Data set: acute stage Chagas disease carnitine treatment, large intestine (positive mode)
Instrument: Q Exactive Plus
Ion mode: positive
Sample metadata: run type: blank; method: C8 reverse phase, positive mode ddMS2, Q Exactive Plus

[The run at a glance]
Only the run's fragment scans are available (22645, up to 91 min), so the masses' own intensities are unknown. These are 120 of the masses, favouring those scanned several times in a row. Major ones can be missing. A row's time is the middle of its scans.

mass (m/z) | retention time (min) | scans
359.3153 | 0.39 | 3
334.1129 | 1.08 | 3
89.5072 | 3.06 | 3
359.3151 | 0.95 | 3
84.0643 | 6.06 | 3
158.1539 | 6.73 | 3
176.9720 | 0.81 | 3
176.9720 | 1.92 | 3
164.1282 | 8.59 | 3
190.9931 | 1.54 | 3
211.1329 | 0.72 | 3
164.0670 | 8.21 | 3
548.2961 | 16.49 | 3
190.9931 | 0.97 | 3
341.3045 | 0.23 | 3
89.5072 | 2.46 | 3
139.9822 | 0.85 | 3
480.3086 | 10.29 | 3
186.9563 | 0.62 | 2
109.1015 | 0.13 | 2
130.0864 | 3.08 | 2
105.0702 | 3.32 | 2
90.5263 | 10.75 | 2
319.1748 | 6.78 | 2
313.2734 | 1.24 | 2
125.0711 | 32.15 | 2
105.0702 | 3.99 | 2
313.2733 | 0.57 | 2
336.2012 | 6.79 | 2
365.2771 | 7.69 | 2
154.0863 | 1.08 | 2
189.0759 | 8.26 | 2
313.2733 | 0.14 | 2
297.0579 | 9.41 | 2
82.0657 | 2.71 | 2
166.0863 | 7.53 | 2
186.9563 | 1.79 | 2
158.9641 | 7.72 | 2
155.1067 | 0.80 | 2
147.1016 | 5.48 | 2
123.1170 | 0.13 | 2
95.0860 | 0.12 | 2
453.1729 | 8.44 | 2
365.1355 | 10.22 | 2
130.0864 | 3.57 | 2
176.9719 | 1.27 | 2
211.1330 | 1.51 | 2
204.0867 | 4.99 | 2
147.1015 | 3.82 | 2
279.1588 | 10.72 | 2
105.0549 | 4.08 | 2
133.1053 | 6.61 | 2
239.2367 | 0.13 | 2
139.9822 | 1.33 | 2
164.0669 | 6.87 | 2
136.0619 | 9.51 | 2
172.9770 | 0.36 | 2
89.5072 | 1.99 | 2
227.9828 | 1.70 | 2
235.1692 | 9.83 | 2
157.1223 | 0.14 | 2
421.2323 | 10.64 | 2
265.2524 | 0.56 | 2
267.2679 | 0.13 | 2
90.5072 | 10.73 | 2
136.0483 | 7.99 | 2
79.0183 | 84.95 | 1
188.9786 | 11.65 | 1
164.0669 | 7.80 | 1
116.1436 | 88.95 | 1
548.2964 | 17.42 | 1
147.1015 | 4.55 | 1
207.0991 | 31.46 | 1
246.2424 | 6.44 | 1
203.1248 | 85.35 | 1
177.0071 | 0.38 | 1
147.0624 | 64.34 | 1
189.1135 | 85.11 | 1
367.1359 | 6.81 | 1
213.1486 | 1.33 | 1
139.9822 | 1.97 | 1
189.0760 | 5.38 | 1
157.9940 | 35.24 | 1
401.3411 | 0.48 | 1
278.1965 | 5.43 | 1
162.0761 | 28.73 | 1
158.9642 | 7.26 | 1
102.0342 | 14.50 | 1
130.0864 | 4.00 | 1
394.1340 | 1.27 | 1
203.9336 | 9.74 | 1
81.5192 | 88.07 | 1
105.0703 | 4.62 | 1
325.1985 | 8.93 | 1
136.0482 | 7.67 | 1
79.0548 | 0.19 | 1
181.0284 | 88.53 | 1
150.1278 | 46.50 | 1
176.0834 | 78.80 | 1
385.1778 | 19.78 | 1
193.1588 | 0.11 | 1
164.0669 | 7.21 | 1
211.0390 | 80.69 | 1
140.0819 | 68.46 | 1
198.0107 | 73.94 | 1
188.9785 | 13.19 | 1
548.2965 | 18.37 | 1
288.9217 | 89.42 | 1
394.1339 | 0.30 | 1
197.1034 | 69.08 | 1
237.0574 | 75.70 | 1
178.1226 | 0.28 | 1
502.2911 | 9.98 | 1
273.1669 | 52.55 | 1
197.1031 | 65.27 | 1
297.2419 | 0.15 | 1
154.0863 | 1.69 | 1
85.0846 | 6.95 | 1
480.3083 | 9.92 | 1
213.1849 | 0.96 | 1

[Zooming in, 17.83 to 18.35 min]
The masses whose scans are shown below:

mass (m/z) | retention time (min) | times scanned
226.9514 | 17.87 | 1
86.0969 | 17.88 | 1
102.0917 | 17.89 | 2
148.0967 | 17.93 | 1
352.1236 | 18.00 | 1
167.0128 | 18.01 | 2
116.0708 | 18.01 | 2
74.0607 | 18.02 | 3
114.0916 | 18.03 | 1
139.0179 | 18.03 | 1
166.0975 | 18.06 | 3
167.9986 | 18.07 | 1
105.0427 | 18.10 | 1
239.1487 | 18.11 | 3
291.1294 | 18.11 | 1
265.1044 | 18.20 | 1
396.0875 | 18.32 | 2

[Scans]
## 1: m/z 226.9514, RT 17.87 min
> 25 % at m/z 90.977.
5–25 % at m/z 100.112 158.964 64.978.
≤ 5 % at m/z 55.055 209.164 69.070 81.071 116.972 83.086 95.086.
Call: Reads as salt cluster ion.

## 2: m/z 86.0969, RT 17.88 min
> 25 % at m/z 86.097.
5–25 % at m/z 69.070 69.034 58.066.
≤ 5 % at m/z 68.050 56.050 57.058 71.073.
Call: Precursor loses NH3 to 69.070, C2H4 to 58.066. No formula scored well. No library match.

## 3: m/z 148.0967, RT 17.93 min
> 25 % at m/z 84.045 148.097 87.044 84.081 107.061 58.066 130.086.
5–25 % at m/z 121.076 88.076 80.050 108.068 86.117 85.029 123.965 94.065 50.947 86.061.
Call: Precursor loses H2O to 130.086, 3 H2O to 94.065, C2H4O2 to 88.076, CH2O2 + H2O to 84.081. Candidate ion formulas, none certain: C6H14NO3+, score 0.91. The first would be C6H13NO3 as [M+H]+. If C6H14NO3+: fragment formulas: 130.086 C6H12NO2+, 94.065 C6H8N+, 88.076 C4H10NO+, 87.044 C4H7O2+, 85.029 C4H5O2+, 84.081 C5H10N+, 84.045 C4H6NO+, 80.050 C5H6N+, 58.066 C3H8N+. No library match.

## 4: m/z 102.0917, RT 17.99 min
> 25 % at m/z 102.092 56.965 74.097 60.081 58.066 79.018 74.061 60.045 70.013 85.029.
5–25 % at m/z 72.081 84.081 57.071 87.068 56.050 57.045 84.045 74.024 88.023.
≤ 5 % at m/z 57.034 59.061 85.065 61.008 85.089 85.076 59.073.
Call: Best ion formula, uncertain: C5H12NO+.
Peaks: 102.092 = C5H12NO+ (precursor) | 85.065 = C5H9O+ (NH3 lost) | 84.081 = C5H10N+ (H2O lost) | 74.097 = C4H12N+ (CO lost) | 74.061 = C3H8NO+ (C2H4 lost) | 72.081 = C4H10N+ (CH2O lost) | 60.081 = C3H10N+ (C2H2O lost) | 60.045 = C2H6NO+ (C3H6 lost) | 58.066 = C3H8N+ (C2H4O lost) | 57.071 = C4H9+ (CH3NO lost) | 57.034 = C3H5O+ (C2H7N lost) | 56.050 = C3H6N+ (C2H6O lost)

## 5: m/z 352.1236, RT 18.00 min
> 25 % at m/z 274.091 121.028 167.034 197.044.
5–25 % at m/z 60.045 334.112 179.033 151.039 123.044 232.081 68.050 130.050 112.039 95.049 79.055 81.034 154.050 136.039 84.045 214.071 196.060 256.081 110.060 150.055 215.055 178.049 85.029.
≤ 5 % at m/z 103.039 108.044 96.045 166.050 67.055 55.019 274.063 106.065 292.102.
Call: Ion C13H22NO10+, likely [M+H]+ of C13H21NO10; structure open. Likely class: Organooxygen compounds.
Peaks: 256.081 = C11H14NO6+ | 232.081 = C9H14NO6+ | 215.055 = C9H11O6+ | 214.071 = C9H12NO5+ | 179.033 = C9H7O4+ | 178.049 = C9H8NO3+ | 167.034 = C8H7O4+ | 166.050 = C8H8NO3+ | 154.050 = C7H8NO3+ | 151.039 = C8H7O3+ | 150.055 = C8H8NO2+ | 136.039 = C7H6NO2+ | 130.050 = C5H8NO3+ | 123.044 = C7H7O2+ | 121.028 = C7H5O2+ | 112.039 = C5H6NO2+ | 110.060 = C6H8NO+ | 108.044 = C6H6NO+ | 103.039 = C4H7O3+ | 96.045 = C5H6NO+ | 95.049 = C6H7O+ | 85.029 = C4H5O2+ | 84.045 = C4H6NO+ | 81.034 = C5H5O+ | 79.055 = C6H7+ | 68.050 = C4H6N+ | 67.055 = C5H7+ | 60.045 = C2H6NO+ | 55.019 = C3H3O+
Structure candidates for C13H21NO10 [M+H]+, most likely first: 28% N-Acetyl-9-O-acetylneuraminic acid, CC(=O)NC1C(O)CC(O)(C(=O)O)OC1C(O)C(O)COC(C)=O | 12% CC(=O)NC1C(OC(C)=O)CC(O)(C(=O)O)OC1C(O)C(O)CO | 7% 7-O-Acetyl-N-acetylneuraminic acid, CC(=O)NC1C(O)CC(O)(C(=O)O)OC1C(OC(C)=O)C(O)CO | 4% CC(=O)NC1C(O)CC(OC(C)=O)(C(=O)O)OC1C(O)C(O)CO | 3% CC(=O)N(C(C)=O)C1C(O)CC(O)(C(=O)O)OC1C(O)C(O)CO | 46% other

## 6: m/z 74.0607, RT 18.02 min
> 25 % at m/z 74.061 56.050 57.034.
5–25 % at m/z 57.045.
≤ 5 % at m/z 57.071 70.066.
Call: Best ion formula, uncertain: C3H8NO+.
Peaks: 74.061 = C3H8NO+ (precursor) | 57.034 = C3H5O+ (NH3 lost) | 56.050 = C3H6N+ (H2O lost)
Structure candidates for C3H7NO [M+H]+, most likely first: 15% 2-aminoprop-2-en-1-ol, C=C(N)CO | 11% N-Methylacetamide, CNC(C)=O | 9% Propanamide, CCC(N)=O | 8% 3-aminoprop-2-en-1-ol, NC=CCO | 7% Aminoacetone, CC(=O)CN | 50% other

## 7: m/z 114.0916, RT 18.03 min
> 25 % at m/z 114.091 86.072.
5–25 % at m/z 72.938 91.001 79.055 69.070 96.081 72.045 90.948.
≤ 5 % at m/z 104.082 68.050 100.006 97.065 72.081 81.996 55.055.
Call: Tentatively Caprolactam, OC1=NCCCCC1 (C6H11NO, [M+H]+).
Peaks: 114.091 = C6H12NO+ (precursor) | 97.065 = C6H9O+ (NH3 lost) | 96.081 = C6H10N+ (H2O lost) | 79.055 = C6H7+ (H2O + NH3 lost) | 72.081 = C4H10N+ (C2H2O lost) | 72.045 = C3H6NO+ (C3H6 lost) | 69.070 = C5H9+ (CH3NO lost) | 68.050 = C4H6N+ (C2H6O lost) | 55.055 = C4H7+ (C2H5NO lost)
Structure candidates, most likely first: 65% Caprolactam, OC1=NCCCCC1 as [M+H]+ | 4% Aminocaproic acid, NCCCCCC(=O)O as [M+H-H2O]+ | 31% other

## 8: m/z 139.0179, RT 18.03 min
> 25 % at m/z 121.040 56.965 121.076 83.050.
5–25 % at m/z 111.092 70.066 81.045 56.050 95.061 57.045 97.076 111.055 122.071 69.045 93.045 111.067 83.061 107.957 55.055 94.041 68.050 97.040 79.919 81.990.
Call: No formula scored well. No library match.

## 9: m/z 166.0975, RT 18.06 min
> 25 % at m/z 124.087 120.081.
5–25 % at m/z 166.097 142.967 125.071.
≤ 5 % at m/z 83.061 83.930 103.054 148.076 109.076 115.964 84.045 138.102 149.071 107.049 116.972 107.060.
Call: Ion C8H12N3O+, likely [M+H]+ of C8H11N3O; structure open.
Peaks: 166.097 = C8H12N3O+ (precursor) | 125.071 = C6H9N2O+ (C2H3N lost) | 124.087 = C6H10N3+ (C2H2O lost)

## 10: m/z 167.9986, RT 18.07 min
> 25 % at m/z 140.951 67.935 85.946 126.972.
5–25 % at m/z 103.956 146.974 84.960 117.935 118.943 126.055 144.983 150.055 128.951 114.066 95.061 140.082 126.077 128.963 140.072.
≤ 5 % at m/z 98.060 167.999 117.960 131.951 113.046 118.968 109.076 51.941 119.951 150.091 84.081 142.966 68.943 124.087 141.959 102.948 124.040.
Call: Reads as inorganic or metal-containing ion.

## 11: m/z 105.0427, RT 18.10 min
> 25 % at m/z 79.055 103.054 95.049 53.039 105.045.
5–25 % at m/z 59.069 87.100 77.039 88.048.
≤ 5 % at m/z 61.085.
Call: No formula scored well. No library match.

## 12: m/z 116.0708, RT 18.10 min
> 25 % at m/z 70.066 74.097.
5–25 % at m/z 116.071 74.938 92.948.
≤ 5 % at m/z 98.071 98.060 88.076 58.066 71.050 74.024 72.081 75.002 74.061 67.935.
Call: [M+H]+ of C5H9NO2; probably Proline, O=C(O)C1CCCN1 or a near isomer.
Peaks: 116.071 = C5H10NO2+ (precursor) | 70.066 = C4H8N+ (CH2O2 lost)
Structure candidates for C5H9NO2 [M+H]+, most likely first: 40% Proline, O=C(O)C1CCCN1 | 3% 2-(prop-1-enylamino)acetic acid, CC=CNCC(=O)O | 57% other

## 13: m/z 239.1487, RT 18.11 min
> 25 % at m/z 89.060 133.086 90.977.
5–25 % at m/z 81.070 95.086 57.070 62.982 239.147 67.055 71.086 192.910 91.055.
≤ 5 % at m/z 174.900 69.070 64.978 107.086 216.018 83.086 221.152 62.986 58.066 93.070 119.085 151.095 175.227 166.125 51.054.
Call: [M+H]+ of C10H22O6; probably pentaethylene glycol, OCCOCCOCCOCCOCCO or a near isomer.
Peaks: 239.147 = C10H23O6+ (precursor) | 133.086 = C6H13O3+ | 95.086 = C7H11+ | 91.055 = C7H7+ | 89.060 = C4H9O2+ | 81.070 = C6H9+ | 71.086 = C5H11+ | 69.070 = C5H9+ | 67.055 = C5H7+ | 57.070 = C4H9+
Structure candidates for C10H22O6 [M+H]+, most likely first: 45% pentaethylene glycol, OCCOCCOCCOCCOCCO | 55% other

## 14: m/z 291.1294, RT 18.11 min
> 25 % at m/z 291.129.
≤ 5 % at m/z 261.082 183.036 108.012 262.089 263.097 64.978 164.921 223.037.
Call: Likely Ethyltriphenylphosphonium, CC[P+](c1ccccc1)(c1ccccc1)c1ccccc1 (C20H20P, [M]+).

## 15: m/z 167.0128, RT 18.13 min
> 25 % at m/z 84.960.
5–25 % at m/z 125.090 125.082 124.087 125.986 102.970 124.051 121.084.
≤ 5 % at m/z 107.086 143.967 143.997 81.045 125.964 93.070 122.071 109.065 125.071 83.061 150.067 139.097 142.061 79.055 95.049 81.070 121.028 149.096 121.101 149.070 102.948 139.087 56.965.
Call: No formula scored well. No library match.

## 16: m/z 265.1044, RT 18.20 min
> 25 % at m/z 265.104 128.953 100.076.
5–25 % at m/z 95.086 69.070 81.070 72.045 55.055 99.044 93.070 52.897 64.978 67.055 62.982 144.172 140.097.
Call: Fragments with one fitting formula: 100.076 C5H10NO+, 99.044 C5H7O2+, 95.086 C7H11+, 93.070 C7H9+, 81.070 C6H9+, 67.055 C5H7+. No formula scored well. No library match.

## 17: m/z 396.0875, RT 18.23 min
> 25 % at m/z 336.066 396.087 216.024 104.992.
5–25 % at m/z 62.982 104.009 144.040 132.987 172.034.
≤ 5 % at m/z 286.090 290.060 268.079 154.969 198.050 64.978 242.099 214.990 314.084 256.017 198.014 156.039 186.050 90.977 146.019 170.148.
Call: Precursor loses C2H4O2 to 336.066, C6H12O6 to 216.024. No formula scored well. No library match.

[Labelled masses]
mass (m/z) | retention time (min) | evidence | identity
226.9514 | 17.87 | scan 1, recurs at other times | probably a salt cluster ion (perhaps background, or a peak's tail)
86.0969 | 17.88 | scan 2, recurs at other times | unknown (perhaps background, or a peak's tail)
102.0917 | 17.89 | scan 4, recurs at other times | tentatively C5H12NO+ (perhaps background, or a peak's tail)
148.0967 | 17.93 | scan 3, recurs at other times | unknown (perhaps background, or a peak's tail)
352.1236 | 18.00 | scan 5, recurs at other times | probably C13H21NO10 [M+H]+ (perhaps background, or a peak's tail)
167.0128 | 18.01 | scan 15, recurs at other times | unknown (perhaps background, or a peak's tail)
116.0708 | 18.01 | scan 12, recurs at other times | likely Proline or an isomer, C5H9NO2 [M+H]+ (perhaps background, or a peak's tail)
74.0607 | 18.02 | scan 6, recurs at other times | tentatively C3H8NO+ (perhaps background, or a peak's tail)
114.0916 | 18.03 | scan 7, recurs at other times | tentatively Caprolactam, C6H11NO [M+H]+, usually a lab contaminant (perhaps background, or a peak's tail)
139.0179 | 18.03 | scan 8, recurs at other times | unknown (perhaps background, or a peak's tail)
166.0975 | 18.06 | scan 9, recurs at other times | probably C8H11N3O [M+H]+ (perhaps background, or a peak's tail)
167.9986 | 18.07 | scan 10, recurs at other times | probably an inorganic or metal-containing ion (perhaps background, or a peak's tail)
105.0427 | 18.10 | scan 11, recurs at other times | unknown (perhaps background, or a peak's tail)
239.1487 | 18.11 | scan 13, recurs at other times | likely pentaethylene glycol or an isomer, C10H22O6 [M+H]+, usually a lab contaminant (perhaps background, or a peak's tail)
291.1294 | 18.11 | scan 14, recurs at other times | likely Ethyltriphenylphosphonium, C20H20P [M]+, usually a lab contaminant (perhaps background, or a peak's tail)
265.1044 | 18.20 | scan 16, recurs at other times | unknown (perhaps background, or a peak's tail)
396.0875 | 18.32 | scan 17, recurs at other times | unknown (perhaps background, or a peak's tail)